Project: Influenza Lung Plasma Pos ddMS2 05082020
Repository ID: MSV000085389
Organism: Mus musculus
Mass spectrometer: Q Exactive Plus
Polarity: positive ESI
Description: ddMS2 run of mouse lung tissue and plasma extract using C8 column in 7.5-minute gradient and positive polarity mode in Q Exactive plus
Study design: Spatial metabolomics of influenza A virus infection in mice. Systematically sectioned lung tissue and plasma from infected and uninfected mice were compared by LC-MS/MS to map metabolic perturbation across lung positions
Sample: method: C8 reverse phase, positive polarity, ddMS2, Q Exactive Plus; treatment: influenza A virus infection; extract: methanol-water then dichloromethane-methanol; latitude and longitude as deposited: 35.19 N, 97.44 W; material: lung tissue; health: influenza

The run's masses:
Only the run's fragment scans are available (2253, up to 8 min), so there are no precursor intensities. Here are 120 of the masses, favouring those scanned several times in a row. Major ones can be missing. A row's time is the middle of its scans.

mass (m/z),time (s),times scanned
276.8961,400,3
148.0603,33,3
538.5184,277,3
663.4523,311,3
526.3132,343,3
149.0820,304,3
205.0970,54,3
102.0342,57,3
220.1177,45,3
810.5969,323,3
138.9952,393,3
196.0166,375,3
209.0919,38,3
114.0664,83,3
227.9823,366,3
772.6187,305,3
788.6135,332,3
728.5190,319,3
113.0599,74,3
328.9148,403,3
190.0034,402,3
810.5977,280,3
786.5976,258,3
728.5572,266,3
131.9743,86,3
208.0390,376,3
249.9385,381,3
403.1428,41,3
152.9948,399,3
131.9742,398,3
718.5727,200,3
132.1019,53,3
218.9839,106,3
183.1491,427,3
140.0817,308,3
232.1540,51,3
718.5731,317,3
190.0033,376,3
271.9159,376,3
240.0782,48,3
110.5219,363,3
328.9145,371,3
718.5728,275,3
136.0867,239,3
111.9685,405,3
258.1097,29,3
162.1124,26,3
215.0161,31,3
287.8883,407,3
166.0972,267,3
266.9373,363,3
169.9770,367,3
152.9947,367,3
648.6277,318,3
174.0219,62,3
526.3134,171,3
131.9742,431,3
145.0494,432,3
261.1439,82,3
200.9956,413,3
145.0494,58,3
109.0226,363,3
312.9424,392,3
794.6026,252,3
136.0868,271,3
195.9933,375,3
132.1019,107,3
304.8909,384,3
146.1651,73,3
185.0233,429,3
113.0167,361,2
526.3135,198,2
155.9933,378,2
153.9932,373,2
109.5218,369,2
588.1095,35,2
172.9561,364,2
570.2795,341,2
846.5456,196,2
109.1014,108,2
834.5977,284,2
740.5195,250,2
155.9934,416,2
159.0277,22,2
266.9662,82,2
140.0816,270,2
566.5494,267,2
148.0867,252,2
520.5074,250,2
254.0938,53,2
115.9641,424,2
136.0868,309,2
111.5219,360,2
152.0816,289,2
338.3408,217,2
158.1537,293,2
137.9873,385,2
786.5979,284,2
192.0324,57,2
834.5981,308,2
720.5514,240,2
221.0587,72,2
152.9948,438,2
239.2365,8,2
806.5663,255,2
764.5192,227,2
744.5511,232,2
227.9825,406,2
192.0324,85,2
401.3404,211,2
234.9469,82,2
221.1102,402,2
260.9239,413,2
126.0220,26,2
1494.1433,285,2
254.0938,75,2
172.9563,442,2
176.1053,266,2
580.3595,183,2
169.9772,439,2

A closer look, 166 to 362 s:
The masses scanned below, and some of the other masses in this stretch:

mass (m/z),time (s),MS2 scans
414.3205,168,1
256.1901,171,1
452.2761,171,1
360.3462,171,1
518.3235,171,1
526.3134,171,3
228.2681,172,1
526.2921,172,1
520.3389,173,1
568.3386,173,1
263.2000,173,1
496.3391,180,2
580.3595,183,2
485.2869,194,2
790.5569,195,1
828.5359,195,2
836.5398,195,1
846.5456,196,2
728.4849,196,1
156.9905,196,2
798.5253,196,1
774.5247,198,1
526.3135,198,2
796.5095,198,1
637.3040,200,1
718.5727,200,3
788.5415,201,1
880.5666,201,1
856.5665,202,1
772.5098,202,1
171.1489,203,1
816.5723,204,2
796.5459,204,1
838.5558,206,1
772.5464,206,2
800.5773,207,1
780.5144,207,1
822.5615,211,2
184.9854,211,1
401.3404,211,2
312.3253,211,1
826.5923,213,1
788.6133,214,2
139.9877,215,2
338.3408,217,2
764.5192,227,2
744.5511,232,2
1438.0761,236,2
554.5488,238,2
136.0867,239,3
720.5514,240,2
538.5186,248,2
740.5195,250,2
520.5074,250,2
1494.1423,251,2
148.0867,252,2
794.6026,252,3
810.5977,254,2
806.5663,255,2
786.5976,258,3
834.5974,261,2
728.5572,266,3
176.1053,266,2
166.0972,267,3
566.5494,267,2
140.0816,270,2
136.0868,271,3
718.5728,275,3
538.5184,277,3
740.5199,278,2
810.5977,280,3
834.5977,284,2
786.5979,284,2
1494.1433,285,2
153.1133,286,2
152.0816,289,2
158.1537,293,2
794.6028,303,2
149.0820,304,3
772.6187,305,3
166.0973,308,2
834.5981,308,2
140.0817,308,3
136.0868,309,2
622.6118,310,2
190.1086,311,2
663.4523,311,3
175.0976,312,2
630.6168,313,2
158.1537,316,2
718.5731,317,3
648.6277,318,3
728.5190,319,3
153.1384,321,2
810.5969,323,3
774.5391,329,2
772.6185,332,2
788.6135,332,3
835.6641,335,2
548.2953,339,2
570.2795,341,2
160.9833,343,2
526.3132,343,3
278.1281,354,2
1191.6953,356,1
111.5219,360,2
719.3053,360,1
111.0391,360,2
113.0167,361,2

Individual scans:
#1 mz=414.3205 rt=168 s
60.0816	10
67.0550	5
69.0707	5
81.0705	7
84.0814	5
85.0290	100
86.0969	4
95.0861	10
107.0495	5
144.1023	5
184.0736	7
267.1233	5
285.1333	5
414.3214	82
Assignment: Level 3: CAR 16:1;O | C23H43NO5 | [M+H]+.
Assigned peaks: 414.3214 = C23H44NO5+ precursor; 144.1023 = C7H14NO2+; 107.0495 = C7H7O+; 95.0861 = C7H11+; 86.0969 = C5H12N+; 85.0290 = C4H5O2+; 84.0814 = C5H10N+; 81.0705 = C6H9+; 69.0707 = C5H9+; 67.0550 = C5H7+; 60.0816 = C3H10N+

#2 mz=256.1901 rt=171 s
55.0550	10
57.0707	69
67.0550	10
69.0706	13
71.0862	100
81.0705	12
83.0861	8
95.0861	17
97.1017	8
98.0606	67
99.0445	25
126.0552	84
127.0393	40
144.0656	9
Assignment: The ion is C14H26NO3+.
Assigned peaks: 144.0656 = C6H10NO3+; 127.0393 = C6H7O3+; 126.0552 = C6H8NO2+; 99.0445 = C5H7O2+; 98.0606 = C5H8NO+; 97.1017 = C7H13+; 95.0861 = C7H11+; 83.0861 = C6H11+; 81.0705 = C6H9+; 71.0862 = C5H11+; 69.0706 = C5H9+; 67.0550 = C5H7+; 57.0707 = C4H9+; 55.0550 = C4H7+

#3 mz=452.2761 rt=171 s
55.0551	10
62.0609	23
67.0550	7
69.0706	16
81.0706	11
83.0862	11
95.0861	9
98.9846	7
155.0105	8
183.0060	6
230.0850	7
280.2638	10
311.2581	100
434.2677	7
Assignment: Comes out with scan 1, and together they fit one molecule, C23H43NO5, as [M+H]+ there and [M+K]+ here. Without that clue: Lipid: LPE 16:1 (C21H42NO7P, [M+H]+).
Assigned peaks: 434.2677 = C21H41NO6P+ (H2O lost); 311.2581 = C19H35O3+; 280.2638 = C18H34NO+; 183.0060 = C4H8O6P+; 155.0105 = C3H8O5P+; 98.9846 = H4O4P+; 95.0861 = C7H11+; 83.0862 = C6H11+; 81.0706 = C6H9+; 69.0706 = C5H9+; 67.0550 = C5H7+; 62.0609 = C2H8NO+; 55.0551 = C4H7+

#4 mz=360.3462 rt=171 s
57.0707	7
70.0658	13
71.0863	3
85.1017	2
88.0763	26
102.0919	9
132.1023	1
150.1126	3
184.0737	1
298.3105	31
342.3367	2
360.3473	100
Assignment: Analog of 2,2'-(Tetradecylimino)diethanol (CCCCCCCCCCCCCCN(CCO)CCO); mass difference +58.0419, +C3H6O. (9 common, 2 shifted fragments) Formula C21H45NO3, [M+H]+. The formula is firmer than the structure.
Assigned peaks: 360.3473 = C21H46NO3+ precursor; 342.3367 = C21H44NO2+ (H2O lost); 298.3105 = C19H40NO+ (C2H6O2 lost); 132.1023 = C6H14NO2+; 102.0919 = C5H12NO+; 88.0763 = C4H10NO+; 85.1017 = C6H13+; 71.0863 = C5H11+; 70.0658 = C4H8N+; 57.0707 = C4H9+

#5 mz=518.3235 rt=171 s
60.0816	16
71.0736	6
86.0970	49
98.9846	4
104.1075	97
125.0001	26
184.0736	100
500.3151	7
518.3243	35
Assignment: lysophosphatidylcholine; LPC 18:3; C26H48NO7P; [M+H]+.
Assigned peaks: 518.3243 = C26H49NO7P+ precursor; 500.3151 = C26H47NO6P+ (H2O lost); 184.0736 = C5H15NO4P+; 125.0001 = C2H6O4P+; 104.1075 = C5H14NO+; 98.9846 = H4O4P+; 86.0970 = C5H12N+; 60.0816 = C3H10N+

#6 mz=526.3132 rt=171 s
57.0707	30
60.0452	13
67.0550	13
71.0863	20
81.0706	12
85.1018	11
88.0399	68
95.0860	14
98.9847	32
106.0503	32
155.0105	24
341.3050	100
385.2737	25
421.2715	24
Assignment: [M+H]+ of LPS 18:0, C24H48NO9P.
Assigned peaks: 421.2715 = C21H42O6P+; 385.2737 = C18H42O6P+; 341.3050 = C21H41O3+; 155.0105 = C3H8O5P+; 106.0503 = C3H8NO3+; 98.9847 = H4O4P+; 95.0860 = C7H11+; 88.0399 = C3H6NO2+; 85.1018 = C6H13+; 81.0706 = C6H9+; 71.0863 = C5H11+; 67.0550 = C5H7+; 60.0452 = C2H6NO+; 57.0707 = C4H9+

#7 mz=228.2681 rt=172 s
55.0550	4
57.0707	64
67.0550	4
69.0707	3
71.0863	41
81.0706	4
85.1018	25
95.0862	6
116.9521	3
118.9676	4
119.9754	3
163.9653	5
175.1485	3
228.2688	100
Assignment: The ion is C15H34N+.
Assigned peaks: 228.2688 = C15H34N+ precursor; 85.1018 = C6H13+; 71.0863 = C5H11+; 69.0707 = C5H9+; 57.0707 = C4H9+; 55.0550 = C4H7+

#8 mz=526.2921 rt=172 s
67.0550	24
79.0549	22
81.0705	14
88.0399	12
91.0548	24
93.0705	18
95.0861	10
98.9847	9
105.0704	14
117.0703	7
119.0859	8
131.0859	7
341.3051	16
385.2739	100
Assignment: [M+H]+ of LPE 22:6, C27H44NO7P (rule-based lipid annotation).
Assigned peaks: 341.3051 = C21H41O3+; 131.0859 = C10H11+; 119.0859 = C9H11+; 117.0703 = C9H9+; 105.0704 = C8H9+; 98.9847 = H4O4P+; 95.0861 = C7H11+; 93.0705 = C7H9+; 91.0548 = C7H7+; 88.0399 = C3H6NO2+; 81.0705 = C6H9+; 79.0549 = C6H7+; 67.0550 = C5H7+

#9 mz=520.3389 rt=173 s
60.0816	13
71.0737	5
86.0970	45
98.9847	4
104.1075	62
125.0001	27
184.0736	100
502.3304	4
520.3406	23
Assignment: [M+H]+ of LPC 18:2, C26H50NO7P (rule-based lipid annotation). Double-bond position and branching are not determined.
Assigned peaks: 520.3406 = C26H51NO7P+ precursor; 502.3304 = C26H49NO6P+ (H2O lost); 184.0736 = C5H15NO4P+; 125.0001 = C2H6O4P+; 104.1075 = C5H14NO+; 86.0970 = C5H12N+; 60.0816 = C3H10N+

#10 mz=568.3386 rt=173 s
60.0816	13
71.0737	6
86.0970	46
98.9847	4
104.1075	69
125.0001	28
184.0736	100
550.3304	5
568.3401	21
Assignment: lysophosphatidylcholine; LPC 22:6; C30H50NO7P; [M+H]+. The chain is known only by its carbons and double bonds.
Assigned peaks: 568.3401 = C30H51NO7P+ precursor; 550.3304 = C30H49NO6P+ (H2O lost); 184.0736 = C5H15NO4P+; 125.0001 = C2H6O4P+; 104.1075 = C5H14NO+; 86.0970 = C5H12N+; 60.0816 = C3H10N+

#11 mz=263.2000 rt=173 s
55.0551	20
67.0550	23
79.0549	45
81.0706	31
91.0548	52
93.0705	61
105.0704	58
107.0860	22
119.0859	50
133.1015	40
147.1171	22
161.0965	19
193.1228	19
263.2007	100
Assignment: The ion is C17H27O2+.
Assigned peaks: 263.2007 = C17H27O2+ precursor; 193.1228 = C12H17O2+ (C5H10 lost); 161.0965 = C11H13O+; 147.1171 = C11H15+; 133.1015 = C10H13+; 119.0859 = C9H11+; 107.0860 = C8H11+; 105.0704 = C8H9+; 93.0705 = C7H9+; 91.0548 = C7H7+; 81.0706 = C6H9+; 79.0549 = C6H7+; 67.0550 = C5H7+; 55.0551 = C4H7+

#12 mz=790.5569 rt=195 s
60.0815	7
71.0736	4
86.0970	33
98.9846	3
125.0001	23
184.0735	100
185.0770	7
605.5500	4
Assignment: Tentatively the lipid PC 34:2;O2 (C42H80NO10P, [M+H]+).
Assigned peaks: 184.0735 = C5H15NO4P+; 125.0001 = C2H6O4P+; 86.0970 = C5H12N+; 60.0815 = C3H10N+

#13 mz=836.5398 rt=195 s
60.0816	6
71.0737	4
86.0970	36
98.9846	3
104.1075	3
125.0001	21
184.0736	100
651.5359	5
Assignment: C46H79NO10P+; most likely C46H78NO10P as [M+H]+. No structure assigned. A better scan would help confirm this.
Assigned peaks: 184.0736 = C5H15NO4P+; 125.0001 = C2H6O4P+; 86.0970 = C5H12N+; 60.0816 = C3H10N+

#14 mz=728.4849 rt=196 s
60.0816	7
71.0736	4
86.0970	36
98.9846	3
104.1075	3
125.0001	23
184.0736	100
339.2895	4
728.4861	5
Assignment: Low-mass fragments fit 86.0970 C5H12N+, 60.0816 C3H10N+. No confident formula. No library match.

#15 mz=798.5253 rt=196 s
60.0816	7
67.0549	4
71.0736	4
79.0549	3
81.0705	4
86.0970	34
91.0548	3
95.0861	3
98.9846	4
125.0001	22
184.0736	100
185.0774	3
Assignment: Ion formula probably C41H78NNaO10P+. This ion alone may not settle the call.
Assigned peaks: 86.0970 = C5H12N+; 81.0705 = C6H9+; 60.0816 = C3H10N+

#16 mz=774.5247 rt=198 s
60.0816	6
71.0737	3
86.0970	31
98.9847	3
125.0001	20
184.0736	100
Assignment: Ion formula probably C39H78NNaO10P+. This ion alone may not settle the call.
Assigned peaks: 86.0970 = C5H12N+; 60.0816 = C3H10N+

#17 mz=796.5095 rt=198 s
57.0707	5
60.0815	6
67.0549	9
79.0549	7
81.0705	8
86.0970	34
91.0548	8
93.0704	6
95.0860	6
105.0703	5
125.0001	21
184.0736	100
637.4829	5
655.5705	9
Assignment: Ion formula probably C41H76NNaO10P+. This ion alone may not settle the call.
Assigned peaks: 105.0703 = C8H9+; 95.0860 = C7H11+; 93.0704 = C7H9+; 91.0548 = C7H7+; 86.0970 = C5H12N+; 81.0705 = C6H9+; 79.0549 = C6H7+; 67.0549 = C5H7+; 60.0815 = C3H10N+; 57.0707 = C4H9+

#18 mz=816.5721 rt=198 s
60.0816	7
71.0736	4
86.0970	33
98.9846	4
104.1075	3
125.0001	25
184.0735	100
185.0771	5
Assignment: Ion formula probably C44H83NO10P+. Likely class: Glycerophospholipids.
Assigned peaks: 184.0735 = C5H15NO4P+; 125.0001 = C2H6O4P+; 86.0970 = C5H12N+; 60.0816 = C3H10N+

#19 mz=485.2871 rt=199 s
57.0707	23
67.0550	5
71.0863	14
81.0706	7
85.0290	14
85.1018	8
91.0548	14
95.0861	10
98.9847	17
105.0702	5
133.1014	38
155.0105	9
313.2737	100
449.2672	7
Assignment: Tentatively the lipid LPG 16:0 (C22H45O9P, [M+H]+).
Assigned peaks: 449.2672 = C22H42O7P+ (2 H2O lost); 313.2737 = C19H37O3+; 155.0105 = C3H8O5P+; 133.1014 = C10H13+; 105.0702 = C8H9+; 98.9847 = H4O4P+; 95.0861 = C7H11+; 91.0548 = C7H7+; 85.1018 = C6H13+; 85.0290 = C4H5O2+; 81.0706 = C6H9+; 71.0863 = C5H11+; 67.0550 = C5H7+; 57.0707 = C4H9+

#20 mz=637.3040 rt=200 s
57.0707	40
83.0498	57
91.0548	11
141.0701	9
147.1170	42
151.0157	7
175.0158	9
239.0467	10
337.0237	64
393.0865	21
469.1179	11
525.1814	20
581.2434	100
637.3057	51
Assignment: Ion formula probably C33H51O8P2+.
Assigned peaks: 637.3057 = C33H51O8P2+ precursor; 581.2434 = C29H43O8P2+ (C4H8 lost); 525.1814 = C25H35O8P2+; 469.1179 = C21H27O8P2+; 393.0865 = C15H23O8P2+; 337.0237 = C11H15O8P2+; 239.0467 = C11H12O4P+; 175.0158 = C6H8O4P+; 151.0157 = C4H8O4P+; 147.1170 = C11H15+; 141.0701 = C11H9+; 91.0548 = C7H7+; 83.0498 = C5H7O+; 57.0707 = C4H9+
Possible structures for C33H50O8P2 [M+H]+ (probability): CC(C)(C)c1ccc(OP2(=O)OCC3(CO2)COP(=O)(Oc2ccc(C(C)(C)C)cc2C(C)(C)C)OC3)c(C(C)(C)C)c1 0.49; other 0.51

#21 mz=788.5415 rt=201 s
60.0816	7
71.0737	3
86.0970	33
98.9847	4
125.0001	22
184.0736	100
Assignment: Likely the lipid PS 36:2 (C42H78NO10P, [M+H]+).
Assigned peaks: 184.0736 = C5H15NO4P+; 125.0001 = C2H6O4P+; 86.0970 = C5H12N+; 60.0816 = C3H10N+

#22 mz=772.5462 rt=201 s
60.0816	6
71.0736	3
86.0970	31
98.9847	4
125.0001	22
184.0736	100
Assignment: Likely the lipid PC 34:3;O (C42H78NO9P, [M+H]+).
Assigned peaks: 184.0736 = C5H15NO4P+; 125.0001 = C2H6O4P+; 86.0970 = C5H12N+; 60.0816 = C3H10N+

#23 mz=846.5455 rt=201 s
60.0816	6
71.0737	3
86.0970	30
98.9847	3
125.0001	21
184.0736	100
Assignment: Tentatively the lipid PC 36:4;O4 (C44H80NO12P, [M+H]+).
Assigned peaks: 184.0736 = C5H15NO4P+; 125.0001 = C2H6O4P+; 86.0970 = C5H12N+; 60.0816 = C3H10N+

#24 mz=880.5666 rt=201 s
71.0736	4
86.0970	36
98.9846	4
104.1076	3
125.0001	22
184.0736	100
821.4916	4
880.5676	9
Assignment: Ion formula probably C46H84NNaO11P+. This ion alone may not settle the call.
Assigned peaks: 880.5676 = C46H84NNaO11P+ precursor; 86.0970 = C5H12N+

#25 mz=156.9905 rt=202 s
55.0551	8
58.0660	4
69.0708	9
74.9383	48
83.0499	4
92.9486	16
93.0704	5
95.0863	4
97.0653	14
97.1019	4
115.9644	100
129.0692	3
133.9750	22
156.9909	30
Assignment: Reads as inorganic or metal-containing ion.

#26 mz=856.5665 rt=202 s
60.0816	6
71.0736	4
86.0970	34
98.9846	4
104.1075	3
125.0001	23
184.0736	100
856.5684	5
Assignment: Low-mass fragments fit 86.0970 C5H12N+, 60.0816 C3H10N+. No confident formula. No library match.

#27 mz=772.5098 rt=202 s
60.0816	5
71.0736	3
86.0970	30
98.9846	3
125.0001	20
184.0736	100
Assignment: Ion formula probably C41H75NO10P+.
Assigned peaks: 184.0736 = C5H15NO4P+; 125.0001 = C2H6O4P+; 86.0970 = C5H12N+; 60.0816 = C3H10N+

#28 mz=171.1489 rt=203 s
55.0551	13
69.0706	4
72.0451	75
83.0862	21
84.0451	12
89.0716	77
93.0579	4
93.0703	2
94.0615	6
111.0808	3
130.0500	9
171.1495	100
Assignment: [M+H]+ of C9H18N2O; best candidate, uncertain: 3-Cyclohexyl-1,1-dimethylurea, CN(C)C(=O)NC1CCCCC1.
Assigned peaks: 171.1495 = C9H19N2O+ precursor; 89.0716 = C3H9N2O+ (C6H10 lost); 84.0451 = C4H6NO+ (C5H13N lost); 83.0862 = C6H11+ (C3H8N2O lost); 72.0451 = C3H6NO+ (C6H13N lost); 69.0706 = C5H9+; 55.0551 = C4H7+
Possible structures for C9H18N2O [M+H]+ (probability): 3-Cyclohexyl-1,1-dimethylurea, CN(C)C(=O)NC1CCCCC1 0.54; other 0.46

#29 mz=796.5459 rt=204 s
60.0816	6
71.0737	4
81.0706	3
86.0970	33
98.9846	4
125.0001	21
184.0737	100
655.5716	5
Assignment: C44H79NO9P+; most likely C44H78NO9P as [M+H]+. No structure assigned. Likely class: Glycerophospholipids.
Assigned peaks: 655.5716 = C43H75O4+; 184.0737 = C5H15NO4P+; 125.0001 = C2H6O4P+; 86.0970 = C5H12N+; 60.0816 = C3H10N+

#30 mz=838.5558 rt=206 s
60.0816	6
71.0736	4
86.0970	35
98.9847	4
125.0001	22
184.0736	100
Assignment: Ion formula probably C46H81NO10P+. A better scan would help confirm this.
Assigned peaks: 184.0736 = C5H15NO4P+; 125.0001 = C2H6O4P+; 98.9847 = H4O4P+; 86.0970 = C5H12N+; 60.0816 = C3H10N+

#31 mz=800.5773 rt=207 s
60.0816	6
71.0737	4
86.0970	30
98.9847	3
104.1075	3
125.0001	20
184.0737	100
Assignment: Ion formula probably C44H83NO9P+.
Assigned peaks: 184.0737 = C5H15NO4P+; 125.0001 = C2H6O4P+; 86.0970 = C5H12N+; 60.0816 = C3H10N+

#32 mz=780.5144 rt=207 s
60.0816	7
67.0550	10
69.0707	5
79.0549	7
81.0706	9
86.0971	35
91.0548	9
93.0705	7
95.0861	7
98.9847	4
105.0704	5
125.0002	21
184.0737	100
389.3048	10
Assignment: Ion formula probably C43H75NO9P+. This ion alone may not settle the call.
Assigned peaks: 184.0737 = C5H15NO4P+; 125.0002 = C2H6O4P+; 105.0704 = C8H9+; 98.9847 = H4O4P+; 95.0861 = C7H11+; 93.0705 = C7H9+; 91.0548 = C7H7+; 86.0971 = C5H12N+; 81.0706 = C6H9+; 79.0549 = C6H7+; 69.0707 = C5H9+; 67.0550 = C5H7+; 60.0816 = C3H10N+

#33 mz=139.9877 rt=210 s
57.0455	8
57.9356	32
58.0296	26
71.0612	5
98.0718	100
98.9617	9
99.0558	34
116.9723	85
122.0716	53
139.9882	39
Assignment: No confident formula. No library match.

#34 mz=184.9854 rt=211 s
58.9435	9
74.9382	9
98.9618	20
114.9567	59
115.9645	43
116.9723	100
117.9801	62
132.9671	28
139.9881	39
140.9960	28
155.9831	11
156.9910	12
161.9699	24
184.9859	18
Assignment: Reads as inorganic or metal-containing ion.

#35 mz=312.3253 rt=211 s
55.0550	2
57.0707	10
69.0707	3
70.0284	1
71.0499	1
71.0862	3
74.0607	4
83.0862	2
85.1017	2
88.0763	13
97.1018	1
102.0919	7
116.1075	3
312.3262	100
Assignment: Tentatively Icosanamide, CCCCCCCCCCCCCCCCCCCC(N)=O or a related isomer (C20H41NO, [M+H]+). Likely class: Fatty Acyls.
Assigned peaks: 312.3262 = C20H42NO+ precursor; 116.1075 = C6H14NO+; 102.0919 = C5H12NO+; 97.1018 = C7H13+; 88.0763 = C4H10NO+; 85.1017 = C6H13+; 83.0862 = C6H11+; 74.0607 = C3H8NO+; 71.0862 = C5H11+; 71.0499 = C4H7O+; 69.0707 = C5H9+; 57.0707 = C4H9+; 55.0550 = C4H7+
Possible structures for C20H41NO [M+H]+ (probability): Icosanamide, CCCCCCCCCCCCCCCCCCCC(N)=O 0.35; other 0.65

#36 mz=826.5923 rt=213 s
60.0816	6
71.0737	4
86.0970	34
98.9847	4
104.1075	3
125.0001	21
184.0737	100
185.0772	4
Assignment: C46H85NO9P+; most likely C46H84NO9P as [M+H]+. No structure assigned. Likely class: Glycerophospholipids.
Assigned peaks: 184.0737 = C5H15NO4P+; 125.0001 = C2H6O4P+; 86.0970 = C5H12N+; 60.0816 = C3H10N+

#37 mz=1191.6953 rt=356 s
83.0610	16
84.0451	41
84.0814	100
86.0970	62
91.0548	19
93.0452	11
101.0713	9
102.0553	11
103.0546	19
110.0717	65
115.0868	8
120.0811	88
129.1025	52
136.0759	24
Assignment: Ion formula probably C56H95N12O16+.
Assigned peaks: 136.0759 = C8H10NO+; 129.1025 = C6H13N2O+; 120.0811 = C8H10N+; 115.0868 = C5H11N2O+; 110.0717 = C5H8N3+; 103.0546 = C8H7+; 102.0553 = C4H8NO2+; 101.0713 = C4H9N2O+; 93.0452 = C5H5N2+; 91.0548 = C7H7+; 86.0970 = C5H12N+; 84.0814 = C5H10N+; 84.0451 = C4H6NO+; 83.0610 = C4H7N2+

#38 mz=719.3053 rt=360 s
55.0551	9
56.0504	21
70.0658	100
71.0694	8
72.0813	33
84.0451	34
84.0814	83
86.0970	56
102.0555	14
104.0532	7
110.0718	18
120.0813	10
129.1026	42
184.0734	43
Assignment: Low-mass fragments fit 129.1026 C6H13N2O+, 120.0813 C8H10N+, 110.0718 C5H8N3+, 102.0555 C4H8NO2+, 86.0970 C5H12N+, 84.0814 C5H10N+, 84.0451 C4H6NO+, 72.0813 C4H10N+, 70.0658 C4H8N+, 56.0504 C3H6N+, 55.0551 C4H7+. Commonly read as 110.0718 (histidine immonium), 84.0814 (lysine or pipecolate immonium), 84.0451 (glutamate or glutamine fragment), though other structures fit. Tentative formulas, best first: C28H51N2O19+ 0.13. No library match.

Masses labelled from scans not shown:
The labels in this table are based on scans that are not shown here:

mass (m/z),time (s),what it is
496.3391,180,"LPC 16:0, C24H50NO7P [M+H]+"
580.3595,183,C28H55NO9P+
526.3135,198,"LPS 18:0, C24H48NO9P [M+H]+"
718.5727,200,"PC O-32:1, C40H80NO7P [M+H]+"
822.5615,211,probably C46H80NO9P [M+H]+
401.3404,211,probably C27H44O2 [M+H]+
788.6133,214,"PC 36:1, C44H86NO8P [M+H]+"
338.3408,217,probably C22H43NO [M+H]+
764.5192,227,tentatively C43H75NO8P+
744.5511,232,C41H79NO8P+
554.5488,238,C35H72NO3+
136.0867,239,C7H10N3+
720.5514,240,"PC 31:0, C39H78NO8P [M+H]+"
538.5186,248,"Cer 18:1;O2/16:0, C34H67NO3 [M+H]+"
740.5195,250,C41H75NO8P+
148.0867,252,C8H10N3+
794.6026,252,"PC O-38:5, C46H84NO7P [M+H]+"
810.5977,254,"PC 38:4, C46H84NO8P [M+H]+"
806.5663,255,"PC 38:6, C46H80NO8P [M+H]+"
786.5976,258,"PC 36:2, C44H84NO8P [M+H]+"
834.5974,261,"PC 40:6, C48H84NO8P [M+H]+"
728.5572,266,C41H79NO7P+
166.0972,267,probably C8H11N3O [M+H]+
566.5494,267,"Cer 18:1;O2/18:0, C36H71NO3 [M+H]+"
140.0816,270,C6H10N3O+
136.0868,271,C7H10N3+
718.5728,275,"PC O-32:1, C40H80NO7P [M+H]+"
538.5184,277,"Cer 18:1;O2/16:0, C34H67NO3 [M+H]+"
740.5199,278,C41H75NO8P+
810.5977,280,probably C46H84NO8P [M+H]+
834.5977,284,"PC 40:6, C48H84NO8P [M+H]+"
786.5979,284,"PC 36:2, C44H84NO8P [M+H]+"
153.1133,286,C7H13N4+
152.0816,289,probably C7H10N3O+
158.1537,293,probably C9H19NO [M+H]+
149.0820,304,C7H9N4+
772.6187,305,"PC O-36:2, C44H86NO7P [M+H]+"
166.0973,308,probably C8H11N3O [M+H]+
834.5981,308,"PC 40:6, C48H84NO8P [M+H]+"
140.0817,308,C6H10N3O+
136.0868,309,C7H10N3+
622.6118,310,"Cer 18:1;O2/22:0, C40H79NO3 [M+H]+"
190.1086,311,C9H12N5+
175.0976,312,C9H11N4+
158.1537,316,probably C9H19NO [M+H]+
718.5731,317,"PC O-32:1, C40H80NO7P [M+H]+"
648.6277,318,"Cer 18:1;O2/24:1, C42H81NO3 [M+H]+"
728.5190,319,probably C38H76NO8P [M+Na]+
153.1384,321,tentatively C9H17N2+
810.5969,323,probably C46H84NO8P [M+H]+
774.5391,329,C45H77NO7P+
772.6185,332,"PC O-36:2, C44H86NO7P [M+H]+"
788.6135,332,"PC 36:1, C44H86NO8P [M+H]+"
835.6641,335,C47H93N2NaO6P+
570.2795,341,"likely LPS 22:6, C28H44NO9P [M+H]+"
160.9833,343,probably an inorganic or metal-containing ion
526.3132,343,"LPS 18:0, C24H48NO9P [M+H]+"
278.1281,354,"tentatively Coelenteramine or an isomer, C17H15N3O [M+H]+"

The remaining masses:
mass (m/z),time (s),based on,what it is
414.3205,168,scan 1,"CAR 16:1;O, C23H43NO5 [M+H]+"
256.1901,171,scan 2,C14H26NO3+
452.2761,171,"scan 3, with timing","LPE 16:1, C21H42NO7P [M+H]+, though it may just be [M+K]+ of the molecule that gives 414.3205 (CAR 16:1;O)"
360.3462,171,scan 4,probably C21H45NO3 [M+H]+
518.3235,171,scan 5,"LPC 18:3, C26H48NO7P [M+H]+"
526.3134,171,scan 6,"LPS 18:0, C24H48NO9P [M+H]+"
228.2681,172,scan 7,C15H34N+
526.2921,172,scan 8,"LPE 22:6, C27H44NO7P [M+H]+"
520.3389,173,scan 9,"LPC 18:2, C26H50NO7P [M+H]+"
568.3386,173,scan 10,"LPC 22:6, C30H50NO7P [M+H]+"
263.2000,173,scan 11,C17H27O2+
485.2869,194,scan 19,"tentatively LPG 16:0, C22H45O9P [M+H]+"
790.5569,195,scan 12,"tentatively PC 34:2;O2, C42H80NO10P [M+H]+"
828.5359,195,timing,probably [M+H-H2O]+ of the molecule that gives 846.5456 (tentatively PC 36:4;O4)
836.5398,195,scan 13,probably C46H78NO10P [M+H]+
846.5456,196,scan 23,"tentatively PC 36:4;O4, C44H80NO12P [M+H]+"
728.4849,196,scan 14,unknown
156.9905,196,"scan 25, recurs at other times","probably an inorganic or metal-containing ion (perhaps background, or a peak's tail)"
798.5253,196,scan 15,tentatively C41H78NNaO10P+
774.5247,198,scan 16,tentatively C39H78NNaO10P+
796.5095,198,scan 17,tentatively C41H76NNaO10P+
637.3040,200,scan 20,tentatively C33H51O8P2+
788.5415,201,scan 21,"likely PS 36:2, C42H78NO10P [M+H]+"
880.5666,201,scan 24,tentatively C46H84NNaO11P+
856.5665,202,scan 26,unknown
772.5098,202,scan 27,tentatively C41H75NO10P+
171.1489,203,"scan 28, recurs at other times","tentatively 3-Cyclohexyl-1,1-dimethylurea, C9H18N2O [M+H]+ (perhaps background, or a peak's tail)"
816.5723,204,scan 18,tentatively C44H83NO10P+
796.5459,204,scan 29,probably C44H78NO9P [M+H]+
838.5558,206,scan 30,tentatively C46H81NO10P+
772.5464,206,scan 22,"likely PC 34:3;O, C42H78NO9P [M+H]+"
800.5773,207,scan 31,tentatively C44H83NO9P+
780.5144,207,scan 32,tentatively C43H75NO9P+
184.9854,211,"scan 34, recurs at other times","probably an inorganic or metal-containing ion (perhaps background, or a peak's tail)"
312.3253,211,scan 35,"tentatively Icosanamide or an isomer, C20H41NO [M+H]+"
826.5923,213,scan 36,probably C46H84NO9P [M+H]+
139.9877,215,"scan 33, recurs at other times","unknown (perhaps background, or a peak's tail)"
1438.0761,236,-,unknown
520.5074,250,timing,probably [M+H-H2O]+ of the molecule that gives 538.5186 (Cer 18:1;O2/16:0)
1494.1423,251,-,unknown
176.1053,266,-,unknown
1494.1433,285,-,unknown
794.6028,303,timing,probably [M+Na]+ of the molecule that gives 772.6187 (PC O-36:2)
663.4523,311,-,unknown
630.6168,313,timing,probably [M+H-H2O]+ of the molecule that gives 648.6277 (Cer 18:1;O2/24:1)
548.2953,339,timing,probably [M+Na]+ of the molecule that gives 526.3132 (LPS 18:0)
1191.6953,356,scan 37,tentatively C56H95N12O16+
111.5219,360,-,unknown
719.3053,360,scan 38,unknown
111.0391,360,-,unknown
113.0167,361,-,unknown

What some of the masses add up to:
- At 196 s, 2 masses probably come from one molecule, tentatively PC 36:4;O4 (C44H80NO12P): 846.5456 [M+H]+ and 828.5359 [M+H-H2O]+.
- At 248 s, 2 masses probably come from one molecule, Cer 18:1;O2/16:0 (C34H67NO3): 538.5186 [M+H]+ and 520.5074 [M+H-H2O]+.
- At 305 s, 2 masses probably come from one molecule, PC O-36:2 (C44H86NO7P): 772.6187 [M+H]+ and 794.6028 [M+Na]+.
- At 318 s, 2 masses probably come from one molecule, Cer 18:1;O2/24:1 (C42H81NO3): 648.6277 [M+H]+ and 630.6168 [M+H-H2O]+.
- At 343 s, 2 masses probably come from one molecule, LPS 18:0 (C24H48NO9P): 526.3132 [M+H]+ and 548.2953 [M+Na]+.